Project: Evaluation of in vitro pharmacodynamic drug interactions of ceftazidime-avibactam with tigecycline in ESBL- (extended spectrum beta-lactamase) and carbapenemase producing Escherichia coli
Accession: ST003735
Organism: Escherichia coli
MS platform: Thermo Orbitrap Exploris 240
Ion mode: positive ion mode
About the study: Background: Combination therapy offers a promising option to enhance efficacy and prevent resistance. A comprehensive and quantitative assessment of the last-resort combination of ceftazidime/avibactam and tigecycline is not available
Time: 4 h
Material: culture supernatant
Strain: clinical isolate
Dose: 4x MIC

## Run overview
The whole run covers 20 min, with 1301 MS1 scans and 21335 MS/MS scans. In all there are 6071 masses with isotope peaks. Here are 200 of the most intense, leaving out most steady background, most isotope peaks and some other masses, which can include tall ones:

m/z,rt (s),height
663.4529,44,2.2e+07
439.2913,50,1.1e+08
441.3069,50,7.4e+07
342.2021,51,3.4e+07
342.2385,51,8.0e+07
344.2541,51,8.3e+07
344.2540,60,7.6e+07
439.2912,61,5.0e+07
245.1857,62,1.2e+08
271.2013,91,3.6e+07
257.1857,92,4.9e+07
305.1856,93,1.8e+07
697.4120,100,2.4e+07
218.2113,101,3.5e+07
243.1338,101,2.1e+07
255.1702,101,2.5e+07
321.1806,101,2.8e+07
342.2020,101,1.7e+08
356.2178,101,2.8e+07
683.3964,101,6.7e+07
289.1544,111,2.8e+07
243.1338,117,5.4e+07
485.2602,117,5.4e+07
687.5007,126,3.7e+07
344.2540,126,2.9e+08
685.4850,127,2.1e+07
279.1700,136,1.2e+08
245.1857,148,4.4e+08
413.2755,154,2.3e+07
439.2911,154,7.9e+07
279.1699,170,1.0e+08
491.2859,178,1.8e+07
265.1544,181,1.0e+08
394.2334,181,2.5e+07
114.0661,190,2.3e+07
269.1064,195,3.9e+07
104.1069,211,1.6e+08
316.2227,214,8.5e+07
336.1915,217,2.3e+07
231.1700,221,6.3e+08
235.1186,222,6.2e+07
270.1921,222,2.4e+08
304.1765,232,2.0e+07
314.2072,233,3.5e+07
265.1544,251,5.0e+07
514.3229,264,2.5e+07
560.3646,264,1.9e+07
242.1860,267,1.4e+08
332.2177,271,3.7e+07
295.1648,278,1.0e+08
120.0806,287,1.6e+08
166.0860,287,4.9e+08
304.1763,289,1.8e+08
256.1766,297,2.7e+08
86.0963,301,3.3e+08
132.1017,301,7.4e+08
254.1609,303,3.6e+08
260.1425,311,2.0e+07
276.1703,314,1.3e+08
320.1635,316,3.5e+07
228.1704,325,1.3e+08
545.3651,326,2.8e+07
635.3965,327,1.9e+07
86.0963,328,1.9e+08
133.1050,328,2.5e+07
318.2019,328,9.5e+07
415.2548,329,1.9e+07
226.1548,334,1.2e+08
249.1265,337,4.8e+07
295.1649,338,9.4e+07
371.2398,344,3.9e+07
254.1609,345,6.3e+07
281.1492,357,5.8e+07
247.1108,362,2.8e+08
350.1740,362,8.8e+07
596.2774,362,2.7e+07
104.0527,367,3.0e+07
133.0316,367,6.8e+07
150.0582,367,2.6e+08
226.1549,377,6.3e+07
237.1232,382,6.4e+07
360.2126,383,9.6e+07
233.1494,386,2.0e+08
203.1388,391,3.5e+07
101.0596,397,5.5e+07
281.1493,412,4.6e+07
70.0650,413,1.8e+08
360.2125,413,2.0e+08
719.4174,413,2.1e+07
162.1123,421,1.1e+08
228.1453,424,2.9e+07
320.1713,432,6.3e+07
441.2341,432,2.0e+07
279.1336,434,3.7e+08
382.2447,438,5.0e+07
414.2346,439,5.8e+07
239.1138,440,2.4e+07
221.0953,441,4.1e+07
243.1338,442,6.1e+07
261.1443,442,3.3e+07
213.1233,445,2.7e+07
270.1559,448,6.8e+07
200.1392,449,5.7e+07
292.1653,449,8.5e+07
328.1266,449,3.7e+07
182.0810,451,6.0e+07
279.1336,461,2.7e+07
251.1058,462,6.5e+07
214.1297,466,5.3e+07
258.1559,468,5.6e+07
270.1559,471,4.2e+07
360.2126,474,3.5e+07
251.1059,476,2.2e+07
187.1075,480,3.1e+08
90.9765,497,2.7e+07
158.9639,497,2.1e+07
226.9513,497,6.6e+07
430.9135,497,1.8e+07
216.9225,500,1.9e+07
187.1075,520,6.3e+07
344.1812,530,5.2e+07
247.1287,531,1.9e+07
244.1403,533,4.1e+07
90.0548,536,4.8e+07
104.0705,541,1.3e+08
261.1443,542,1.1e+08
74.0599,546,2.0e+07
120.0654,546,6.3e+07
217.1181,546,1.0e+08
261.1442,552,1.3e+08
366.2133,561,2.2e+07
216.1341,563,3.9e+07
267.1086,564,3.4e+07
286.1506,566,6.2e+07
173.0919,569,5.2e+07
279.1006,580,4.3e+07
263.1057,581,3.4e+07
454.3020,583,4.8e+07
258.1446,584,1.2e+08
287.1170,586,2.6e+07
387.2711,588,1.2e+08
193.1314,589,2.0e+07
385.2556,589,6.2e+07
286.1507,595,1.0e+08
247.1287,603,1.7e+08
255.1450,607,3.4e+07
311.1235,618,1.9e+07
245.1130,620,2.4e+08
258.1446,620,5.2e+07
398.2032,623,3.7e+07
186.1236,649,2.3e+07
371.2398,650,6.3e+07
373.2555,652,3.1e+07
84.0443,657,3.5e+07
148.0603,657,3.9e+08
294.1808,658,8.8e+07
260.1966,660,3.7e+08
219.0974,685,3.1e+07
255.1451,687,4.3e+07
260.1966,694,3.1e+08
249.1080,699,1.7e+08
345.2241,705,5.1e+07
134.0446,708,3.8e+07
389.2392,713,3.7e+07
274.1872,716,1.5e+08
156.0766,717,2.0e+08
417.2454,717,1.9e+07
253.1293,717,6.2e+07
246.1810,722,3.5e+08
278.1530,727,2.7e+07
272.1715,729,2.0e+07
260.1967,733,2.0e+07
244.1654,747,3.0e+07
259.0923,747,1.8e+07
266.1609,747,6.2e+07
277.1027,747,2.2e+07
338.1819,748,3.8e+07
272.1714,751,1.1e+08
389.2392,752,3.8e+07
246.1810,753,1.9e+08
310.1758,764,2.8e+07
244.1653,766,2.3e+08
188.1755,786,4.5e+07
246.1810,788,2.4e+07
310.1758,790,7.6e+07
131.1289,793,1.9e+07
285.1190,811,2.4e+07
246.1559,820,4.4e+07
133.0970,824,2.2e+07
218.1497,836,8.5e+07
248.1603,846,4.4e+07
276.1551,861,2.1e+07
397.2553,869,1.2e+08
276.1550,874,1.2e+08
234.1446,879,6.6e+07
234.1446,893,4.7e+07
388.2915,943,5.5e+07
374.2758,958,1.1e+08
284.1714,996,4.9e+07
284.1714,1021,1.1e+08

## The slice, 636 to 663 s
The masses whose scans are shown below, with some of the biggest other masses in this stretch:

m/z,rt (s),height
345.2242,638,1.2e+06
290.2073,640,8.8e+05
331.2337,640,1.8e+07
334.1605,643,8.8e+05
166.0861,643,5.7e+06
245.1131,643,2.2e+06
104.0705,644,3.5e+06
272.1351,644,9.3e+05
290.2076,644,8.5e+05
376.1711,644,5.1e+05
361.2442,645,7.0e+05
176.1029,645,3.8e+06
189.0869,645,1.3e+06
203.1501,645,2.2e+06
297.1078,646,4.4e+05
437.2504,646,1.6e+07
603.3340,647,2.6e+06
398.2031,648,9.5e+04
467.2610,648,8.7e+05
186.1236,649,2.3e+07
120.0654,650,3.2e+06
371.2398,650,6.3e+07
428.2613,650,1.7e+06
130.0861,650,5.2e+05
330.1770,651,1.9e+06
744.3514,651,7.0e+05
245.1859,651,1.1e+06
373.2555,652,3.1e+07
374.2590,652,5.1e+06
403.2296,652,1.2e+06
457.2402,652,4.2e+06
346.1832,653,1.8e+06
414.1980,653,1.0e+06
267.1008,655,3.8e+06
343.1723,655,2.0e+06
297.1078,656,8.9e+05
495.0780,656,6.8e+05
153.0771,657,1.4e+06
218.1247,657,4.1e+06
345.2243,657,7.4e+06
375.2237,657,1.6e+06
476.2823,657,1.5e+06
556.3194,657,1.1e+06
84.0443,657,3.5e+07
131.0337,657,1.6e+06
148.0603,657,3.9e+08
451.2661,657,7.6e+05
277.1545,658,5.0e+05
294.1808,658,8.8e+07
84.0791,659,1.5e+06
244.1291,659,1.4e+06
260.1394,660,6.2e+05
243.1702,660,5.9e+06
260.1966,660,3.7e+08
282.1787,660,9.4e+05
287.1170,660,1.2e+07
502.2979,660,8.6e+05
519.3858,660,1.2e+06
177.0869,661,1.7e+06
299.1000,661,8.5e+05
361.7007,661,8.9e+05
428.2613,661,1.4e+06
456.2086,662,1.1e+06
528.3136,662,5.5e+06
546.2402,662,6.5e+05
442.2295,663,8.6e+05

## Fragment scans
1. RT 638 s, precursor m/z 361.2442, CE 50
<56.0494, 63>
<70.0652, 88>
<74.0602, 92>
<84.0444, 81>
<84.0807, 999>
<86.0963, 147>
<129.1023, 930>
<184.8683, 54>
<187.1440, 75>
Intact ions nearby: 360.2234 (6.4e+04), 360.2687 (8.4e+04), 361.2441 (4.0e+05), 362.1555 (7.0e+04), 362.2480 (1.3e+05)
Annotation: Ion C16H33N4O5+, likely [M+H]+ of C16H32N4O5; structure open.
Ranked candidates for C16H32N4O5 [M+H]+:
  0.27 Thr-Lys-Leu, CC(C)CC(NC(=O)C(CCCCN)NC(=O)C(N)C(C)O)C(=O)O
  0.05 Thr-Lys-Ile, CCC(C)C(NC(=O)C(CCCCN)NC(=O)C(N)C(C)O)C(=O)O
  0.68 other

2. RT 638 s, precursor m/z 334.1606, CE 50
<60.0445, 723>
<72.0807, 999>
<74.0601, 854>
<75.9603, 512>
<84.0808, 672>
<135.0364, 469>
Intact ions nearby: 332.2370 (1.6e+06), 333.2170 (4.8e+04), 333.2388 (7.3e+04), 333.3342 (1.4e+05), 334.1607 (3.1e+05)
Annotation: Ion C13H24N3O7+, likely [M+H]+ of C13H23N3O7; structure open.
Ranked candidates for C13H23N3O7 [M+H]+:
  0.06 Ser-Glu-Val, CC(C)C(NC(=O)C(CCC(=O)O)NC(=O)C(N)CO)C(=O)O
  0.05 Ser-Val-Glu, CC(C)C(NC(=O)C(N)CO)C(=O)NC(CCC(=O)O)C(=O)O
  0.89 other

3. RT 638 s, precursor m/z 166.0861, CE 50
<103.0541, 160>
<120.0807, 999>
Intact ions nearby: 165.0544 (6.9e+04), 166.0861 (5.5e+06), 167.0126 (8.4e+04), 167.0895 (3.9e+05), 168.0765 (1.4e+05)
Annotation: [M+H]+ of Phenylalanine (C9H11NO2); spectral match. NC(Cc1ccccc1)C(=O)O A positional isomer or stereoisomer could give the same spectrum.

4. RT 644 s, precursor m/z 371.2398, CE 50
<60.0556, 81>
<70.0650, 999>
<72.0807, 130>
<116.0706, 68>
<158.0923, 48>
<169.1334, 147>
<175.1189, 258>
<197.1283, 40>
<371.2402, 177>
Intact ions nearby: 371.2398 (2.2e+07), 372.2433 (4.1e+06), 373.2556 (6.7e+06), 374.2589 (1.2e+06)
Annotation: Tentatively prolylvalylarginine, CC(C)C(NC(=O)C1CCCN1)C(=O)NC(CCCN=C(N)N)C(=O)O or a related isomer (C16H30N6O4, [M+H]+).

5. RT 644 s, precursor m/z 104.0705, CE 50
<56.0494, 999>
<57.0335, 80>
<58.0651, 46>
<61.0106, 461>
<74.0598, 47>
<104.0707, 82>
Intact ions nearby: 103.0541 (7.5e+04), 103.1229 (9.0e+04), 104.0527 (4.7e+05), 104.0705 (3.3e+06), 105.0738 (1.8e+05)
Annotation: Ion C4H10NO2+, likely [M+H]+ of C4H9NO2; structure open.
Ranked candidates for C4H9NO2 [M+H]+:
  0.11 (3-aminooxetan-3-yl)methanol, NC1(CO)COC1
  0.89 other

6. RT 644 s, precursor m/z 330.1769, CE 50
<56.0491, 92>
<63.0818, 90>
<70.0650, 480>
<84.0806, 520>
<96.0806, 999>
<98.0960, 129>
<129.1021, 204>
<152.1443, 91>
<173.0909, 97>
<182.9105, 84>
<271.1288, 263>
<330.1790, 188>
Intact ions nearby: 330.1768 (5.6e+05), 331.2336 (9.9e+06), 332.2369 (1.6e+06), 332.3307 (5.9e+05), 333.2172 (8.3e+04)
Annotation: Best ion formula, uncertain: C13H24N5O5+.

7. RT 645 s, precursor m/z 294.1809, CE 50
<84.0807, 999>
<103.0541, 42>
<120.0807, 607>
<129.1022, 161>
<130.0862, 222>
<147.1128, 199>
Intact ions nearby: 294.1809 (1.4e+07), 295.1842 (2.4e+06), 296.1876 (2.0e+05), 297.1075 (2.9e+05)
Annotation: [M+H]+ of C15H23N3O3; probably phenylalanyllysine, NCCCCC(NC(=O)C(N)Cc1ccccc1)C(=O)O or a near isomer.

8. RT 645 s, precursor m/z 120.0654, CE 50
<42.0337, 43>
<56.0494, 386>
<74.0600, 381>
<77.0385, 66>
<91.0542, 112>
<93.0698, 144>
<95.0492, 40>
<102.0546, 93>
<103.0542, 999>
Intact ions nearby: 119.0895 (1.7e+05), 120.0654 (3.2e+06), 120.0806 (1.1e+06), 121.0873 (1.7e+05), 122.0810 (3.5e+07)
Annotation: Precursor loses CH2O2 to 74.0600, CH2O2 + H2O to 56.0494. Ion formula C4H10NO3+; adduct and structure open.

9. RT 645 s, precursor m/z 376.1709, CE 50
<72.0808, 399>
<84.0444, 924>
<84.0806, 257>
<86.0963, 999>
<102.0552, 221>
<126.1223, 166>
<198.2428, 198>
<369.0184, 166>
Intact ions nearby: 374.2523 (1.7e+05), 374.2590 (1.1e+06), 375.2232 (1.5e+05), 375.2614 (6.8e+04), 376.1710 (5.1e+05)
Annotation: Ion C15H26N3O8+, likely [M+H]+ of C15H25N3O8; structure open.
Ranked candidates for C15H25N3O8 [M+H]+:
  0.14 Leu-Asp-Glu, CC(C)CC(N)C(=O)NC(CC(=O)O)C(=O)NC(CCC(=O)O)C(=O)O
  0.04 Leu-Glu-Asp, CC(C)CC(N)C(=O)NC(CCC(=O)O)C(=O)NC(CC(=O)O)C(=O)O
  0.04 Asp-Leu-Glu, CC(C)CC(NC(=O)C(N)CC(=O)O)C(=O)NC(CCC(=O)O)C(=O)O
  0.78 other

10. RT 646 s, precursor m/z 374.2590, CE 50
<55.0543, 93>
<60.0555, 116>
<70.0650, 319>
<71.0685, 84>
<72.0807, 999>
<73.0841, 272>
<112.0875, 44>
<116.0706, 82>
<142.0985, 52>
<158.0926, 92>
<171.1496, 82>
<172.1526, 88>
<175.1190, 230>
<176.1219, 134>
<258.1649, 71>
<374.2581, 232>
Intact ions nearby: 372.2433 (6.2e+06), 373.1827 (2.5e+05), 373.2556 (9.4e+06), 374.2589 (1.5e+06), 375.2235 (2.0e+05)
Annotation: Best ion formula, uncertain: C16H33N6O4+. What was isolated is the M+1 isotope of that ion.

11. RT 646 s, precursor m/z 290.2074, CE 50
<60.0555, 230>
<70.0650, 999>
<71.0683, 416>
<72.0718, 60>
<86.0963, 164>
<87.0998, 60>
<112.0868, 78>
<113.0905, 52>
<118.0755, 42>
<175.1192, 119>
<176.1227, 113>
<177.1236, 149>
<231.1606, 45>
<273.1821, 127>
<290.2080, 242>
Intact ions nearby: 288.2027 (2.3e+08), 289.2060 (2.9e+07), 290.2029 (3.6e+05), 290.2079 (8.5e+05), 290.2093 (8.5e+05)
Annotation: Fragments with one fitting formula: 112.0868 C5H10N3+, 86.0963 C5H12N+, 70.0650 C4H8N+. Often a marker: 86.0963 (leucine or isoleucine immonium), 70.0650 (proline immonium); isomers are possible. Formula: undetermined. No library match. The spectrum may be mixed.

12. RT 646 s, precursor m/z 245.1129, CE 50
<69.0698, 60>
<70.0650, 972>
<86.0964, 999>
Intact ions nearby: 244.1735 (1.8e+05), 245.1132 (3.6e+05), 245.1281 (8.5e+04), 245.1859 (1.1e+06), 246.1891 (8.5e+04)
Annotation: Best ion formula, uncertain: C10H17N2O5+. Likely class: Carboxylic acids and derivatives. The spectrum may be mixed.
Ranked candidates for C10H16N2O5 [M+H]+:
  0.13 Prolylglutamic acid, O=C(O)CCC(NC(=O)C1CCCN1)C(=O)O
  0.03 Glu-Pro, NC(CCC(=O)O)C(=O)N1CCCC1C(=O)O
  0.84 other

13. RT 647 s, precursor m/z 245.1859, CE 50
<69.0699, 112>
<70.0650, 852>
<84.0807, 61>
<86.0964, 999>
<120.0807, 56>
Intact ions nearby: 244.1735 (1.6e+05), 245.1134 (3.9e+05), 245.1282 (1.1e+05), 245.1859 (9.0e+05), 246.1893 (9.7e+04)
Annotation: Tentatively H-Leu-Ile-OH, CCC(C)C(NC(=O)C(N)CC(C)C)C(=O)O or a related isomer (C12H24N2O3, [M+H]+).

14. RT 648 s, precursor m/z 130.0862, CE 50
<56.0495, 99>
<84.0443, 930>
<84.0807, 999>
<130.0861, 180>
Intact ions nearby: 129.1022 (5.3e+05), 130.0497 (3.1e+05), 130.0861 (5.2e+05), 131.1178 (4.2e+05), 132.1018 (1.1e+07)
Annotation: Precursor loses CH2O2 to 84.0807, C2H6O to 84.0443. Tentatively Pipecolic acid, O=C(O)C1CCCCN1 (C6H11NO2, [M+H]+). Likely class: Carboxylic acids and derivatives.
Ranked candidates for C6H11NO2 [M+H]+:
  0.70 Pipecolic acid, O=C(O)C1CCCCN1
  0.30 other

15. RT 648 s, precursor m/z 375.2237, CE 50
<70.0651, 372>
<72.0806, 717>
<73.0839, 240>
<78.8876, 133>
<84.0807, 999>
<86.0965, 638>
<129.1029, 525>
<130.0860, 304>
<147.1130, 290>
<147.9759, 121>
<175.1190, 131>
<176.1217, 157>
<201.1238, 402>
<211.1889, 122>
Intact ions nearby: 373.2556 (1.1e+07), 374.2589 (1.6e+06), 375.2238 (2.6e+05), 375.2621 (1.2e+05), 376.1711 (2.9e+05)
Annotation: Tentatively aspartylisoleucyllysine, CCC(C)C(NC(=O)C(N)CC(=O)O)C(=O)NC(CCCCN)C(=O)O or a related isomer (C16H30N4O6, [M+H]+).
Ranked candidates for C16H30N4O6 [M+H]+:
  0.35 aspartylisoleucyllysine, CCC(C)C(NC(=O)C(N)CC(=O)O)C(=O)NC(CCCCN)C(=O)O
  0.65 other

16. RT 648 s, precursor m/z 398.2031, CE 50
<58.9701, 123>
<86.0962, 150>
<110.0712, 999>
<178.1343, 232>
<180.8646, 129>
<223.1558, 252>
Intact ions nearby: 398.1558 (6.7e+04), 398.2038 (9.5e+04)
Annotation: Tentatively CCC(C)C(NC(=O)C(N)Cc1cnc[nH]1)C(=O)NC(CCC(=O)O)C(=O)O or a related isomer (C17H27N5O6, [M+H]+).
Ranked candidates for C17H27N5O6 [M+H]+:
  0.40 CCC(C)C(NC(=O)C(N)Cc1cnc[nH]1)C(=O)NC(CCC(=O)O)C(=O)O
  0.08 CC(C)CC(NC(=O)C(N)Cc1cnc[nH]1)C(=O)NC(CCC(=O)O)C(=O)O
  0.52 other

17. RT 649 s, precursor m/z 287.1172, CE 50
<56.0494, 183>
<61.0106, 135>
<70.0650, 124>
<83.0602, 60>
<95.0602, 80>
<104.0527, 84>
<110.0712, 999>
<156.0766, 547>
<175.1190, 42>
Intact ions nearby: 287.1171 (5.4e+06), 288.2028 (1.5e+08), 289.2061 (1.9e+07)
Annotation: [M+H]+ of C11H18N4O3S; probably methionylhistidine, CSCCC(N)C(=O)NC(Cc1cnc[nH]1)C(=O)O or a near isomer. Likely class: Carboxylic acids and derivatives.

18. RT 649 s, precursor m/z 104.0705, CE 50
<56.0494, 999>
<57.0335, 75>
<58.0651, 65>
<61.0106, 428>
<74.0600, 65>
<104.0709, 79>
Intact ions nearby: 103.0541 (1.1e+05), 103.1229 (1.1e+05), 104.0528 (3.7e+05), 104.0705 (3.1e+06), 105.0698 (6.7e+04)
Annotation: Ion C4H10NO2+, likely [M+H]+ of C4H9NO2; structure open.
Ranked candidates for C4H9NO2 [M+H]+:
  0.11 (3-aminooxetan-3-yl)methanol, NC1(CO)COC1
  0.89 other

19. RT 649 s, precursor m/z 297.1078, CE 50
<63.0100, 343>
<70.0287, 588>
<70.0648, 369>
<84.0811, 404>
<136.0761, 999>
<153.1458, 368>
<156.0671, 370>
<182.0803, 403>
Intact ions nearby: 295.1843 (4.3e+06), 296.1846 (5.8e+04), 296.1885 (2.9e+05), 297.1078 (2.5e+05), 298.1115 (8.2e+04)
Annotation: Ion C13H17N2O6+, likely [M+H]+ of C13H16N2O6; structure open.
Ranked candidates for C13H16N2O6 [M+H]+:
  0.42 Aspartyltyrosine, NC(CC(=O)O)C(=O)NC(Cc1ccc(O)cc1)C(=O)O
  0.05 Tyrosyl-Aspartate, NC(Cc1ccc(O)cc1)C(=O)NC(CC(=O)O)C(=O)O
  0.53 other

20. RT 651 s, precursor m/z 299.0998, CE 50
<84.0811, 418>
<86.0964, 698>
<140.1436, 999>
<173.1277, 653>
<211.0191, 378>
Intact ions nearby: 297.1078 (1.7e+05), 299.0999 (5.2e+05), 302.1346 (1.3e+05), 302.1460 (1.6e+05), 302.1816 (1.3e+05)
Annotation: Ion C9H20N2O7P+, likely [M+H]+ of C9H19N2O7P; structure open. A better scan would help confirm this.
Ranked candidates for C9H19N2O7P [M+H]+:
  0.08 CC(C)CC(NC(=O)C(N)COP(=O)(O)O)C(=O)O (in silico)
  0.03 CC(C)CC(N)C(=O)NC(COP(=O)(O)O)C(=O)O (in silico)
  0.89 other

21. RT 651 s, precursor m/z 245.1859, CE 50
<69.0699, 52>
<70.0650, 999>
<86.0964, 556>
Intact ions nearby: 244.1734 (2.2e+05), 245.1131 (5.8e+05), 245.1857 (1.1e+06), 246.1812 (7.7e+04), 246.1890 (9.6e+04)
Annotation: Tentatively H-Leu-Ile-OH, CCC(C)C(NC(=O)C(N)CC(C)C)C(=O)O or a related isomer (C12H24N2O3, [M+H]+).

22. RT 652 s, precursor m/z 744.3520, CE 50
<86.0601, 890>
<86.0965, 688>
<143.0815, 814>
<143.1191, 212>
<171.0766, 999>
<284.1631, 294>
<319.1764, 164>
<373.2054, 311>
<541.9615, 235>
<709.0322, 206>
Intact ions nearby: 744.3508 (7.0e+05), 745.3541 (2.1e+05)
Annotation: Formula only (level 4): C39H46FN7O7, [M+H]+.

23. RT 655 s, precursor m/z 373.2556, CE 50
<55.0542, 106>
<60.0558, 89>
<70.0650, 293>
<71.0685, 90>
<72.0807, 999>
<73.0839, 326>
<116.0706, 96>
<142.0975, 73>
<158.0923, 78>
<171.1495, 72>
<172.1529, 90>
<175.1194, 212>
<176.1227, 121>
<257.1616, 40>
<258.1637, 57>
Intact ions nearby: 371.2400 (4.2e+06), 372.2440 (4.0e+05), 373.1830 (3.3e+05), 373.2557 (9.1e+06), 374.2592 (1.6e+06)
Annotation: Ion C16H33N6O4+, likely [M+H]+ of C16H32N6O4; structure open.
Ranked candidates for C16H32N6O4 [M+H]+:
  0.18 Val-Val-Arg, CC(C)C(N)C(=O)NC(C(=O)NC(CCCN=C(N)N)C(=O)O)C(C)C
  0.82 other

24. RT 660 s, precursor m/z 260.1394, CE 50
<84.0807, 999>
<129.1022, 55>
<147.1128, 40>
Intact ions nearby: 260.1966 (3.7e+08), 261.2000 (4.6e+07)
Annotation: Ion C14H18N3O2+, likely [M+H]+ of C14H17N3O2; structure open.

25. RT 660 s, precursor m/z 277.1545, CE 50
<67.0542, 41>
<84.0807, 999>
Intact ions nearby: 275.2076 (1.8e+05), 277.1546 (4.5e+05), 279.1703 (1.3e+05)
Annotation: Ion formula C15H21N2O3+; adduct and structure open. Likely class: Carboxylic acids and derivatives.

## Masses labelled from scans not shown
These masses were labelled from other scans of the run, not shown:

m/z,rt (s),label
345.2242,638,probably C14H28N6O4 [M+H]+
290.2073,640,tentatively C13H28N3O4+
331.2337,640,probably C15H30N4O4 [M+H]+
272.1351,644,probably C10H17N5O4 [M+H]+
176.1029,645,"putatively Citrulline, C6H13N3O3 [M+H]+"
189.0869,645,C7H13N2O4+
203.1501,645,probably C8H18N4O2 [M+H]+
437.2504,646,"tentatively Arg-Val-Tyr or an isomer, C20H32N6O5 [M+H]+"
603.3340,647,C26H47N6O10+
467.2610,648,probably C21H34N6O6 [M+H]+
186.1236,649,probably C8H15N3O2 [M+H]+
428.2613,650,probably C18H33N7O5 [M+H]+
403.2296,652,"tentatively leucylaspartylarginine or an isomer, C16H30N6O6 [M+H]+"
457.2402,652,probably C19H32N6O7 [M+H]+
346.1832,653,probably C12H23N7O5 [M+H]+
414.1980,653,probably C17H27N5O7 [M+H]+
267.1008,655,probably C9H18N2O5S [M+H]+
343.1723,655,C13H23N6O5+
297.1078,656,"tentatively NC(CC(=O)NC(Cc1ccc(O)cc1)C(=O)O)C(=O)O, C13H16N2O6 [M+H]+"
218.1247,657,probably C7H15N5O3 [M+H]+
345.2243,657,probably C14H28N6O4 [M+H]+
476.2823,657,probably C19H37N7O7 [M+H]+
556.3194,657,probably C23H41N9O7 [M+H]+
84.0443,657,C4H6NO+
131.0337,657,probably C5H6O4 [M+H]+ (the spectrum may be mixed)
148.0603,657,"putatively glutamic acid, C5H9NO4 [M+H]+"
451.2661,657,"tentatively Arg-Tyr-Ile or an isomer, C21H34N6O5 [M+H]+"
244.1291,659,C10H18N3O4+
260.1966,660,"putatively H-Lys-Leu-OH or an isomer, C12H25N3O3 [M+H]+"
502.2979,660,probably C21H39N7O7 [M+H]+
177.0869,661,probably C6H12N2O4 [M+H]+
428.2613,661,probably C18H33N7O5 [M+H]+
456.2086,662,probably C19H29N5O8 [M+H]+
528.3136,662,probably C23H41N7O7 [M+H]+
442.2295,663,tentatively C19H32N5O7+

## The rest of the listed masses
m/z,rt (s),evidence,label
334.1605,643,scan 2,probably C13H23N3O7 [M+H]+
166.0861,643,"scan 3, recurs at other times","putatively Phenylalanine, C9H11NO2 [M+H]+ (perhaps background, or a peak's tail)"
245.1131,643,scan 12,tentatively C10H17N2O5+ (the spectrum may be mixed)
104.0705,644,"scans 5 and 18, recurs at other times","probably C4H9NO2 [M+H]+ (perhaps background, or a peak's tail)"
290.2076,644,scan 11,unknown
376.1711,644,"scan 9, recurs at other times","probably C15H25N3O8 [M+H]+ (perhaps background, or a peak's tail)"
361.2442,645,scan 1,probably C16H32N4O5 [M+H]+
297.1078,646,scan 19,probably C13H16N2O6 [M+H]+
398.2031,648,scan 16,"tentatively CCC(C)C(NC(=O)C(N)Cc1cnc[nH]1)C(=O)NC(CCC(=O)O)C(=O)O or an isomer, C17H27N5O6 [M+H]+"
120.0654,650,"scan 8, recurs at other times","probably C4H10NO3+ (perhaps background, or a peak's tail)"
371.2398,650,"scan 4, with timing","tentatively prolylvalylarginine or an isomer, C16H30N6O4 [M+H]+, though it may just be [2M+H]+ of the molecule that gives 186.1236 (C8H15N3O2)"
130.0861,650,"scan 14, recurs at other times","tentatively Pipecolic acid, C6H11NO2 [M+H]+ (perhaps background, or a peak's tail)"
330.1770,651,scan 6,tentatively C13H24N5O5+
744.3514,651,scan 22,probably C39H46FN7O7 [M+H]+
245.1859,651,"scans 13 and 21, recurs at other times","tentatively H-Leu-Ile-OH or an isomer, C12H24N2O3 [M+H]+ (perhaps background, or a peak's tail)"
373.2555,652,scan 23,probably C16H32N6O4 [M+H]+
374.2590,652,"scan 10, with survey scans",probably an isotope peak of 373.2555
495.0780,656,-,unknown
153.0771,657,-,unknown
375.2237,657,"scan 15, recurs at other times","tentatively aspartylisoleucyllysine or an isomer, C16H30N4O6 [M+H]+ (perhaps background, or a peak's tail)"
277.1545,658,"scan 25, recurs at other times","C15H21N2O3+ (perhaps background, or a peak's tail)"
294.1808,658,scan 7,"likely phenylalanyllysine or an isomer, C15H23N3O3 [M+H]+"
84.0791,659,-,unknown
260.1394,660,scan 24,probably C14H17N3O2 [M+H]+
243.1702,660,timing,probably [M+H-NH3]+ of the molecule that gives 260.1966 (putatively H-Lys-Leu-OH or an isomer)
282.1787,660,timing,probably [M+Na]+ of the molecule that gives 260.1966 (putatively H-Lys-Leu-OH or an isomer)
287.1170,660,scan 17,"likely methionylhistidine or an isomer, C11H18N4O3S [M+H]+"
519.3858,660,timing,probably [2M+H]+ of the molecule that gives 260.1966 (putatively H-Lys-Leu-OH or an isomer)
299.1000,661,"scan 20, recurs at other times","probably C9H19N2O7P [M+H]+ (perhaps background, or a peak's tail)"
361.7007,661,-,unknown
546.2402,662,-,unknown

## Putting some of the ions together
- At 660 s, 4 masses probably come from one molecule, putatively H-Lys-Leu-OH or an isomer (C12H25N3O3): 260.1966 [M+H]+, 282.1787 [M+Na]+, 519.3858 [2M+H]+ and 243.1702 [M+H-NH3]+.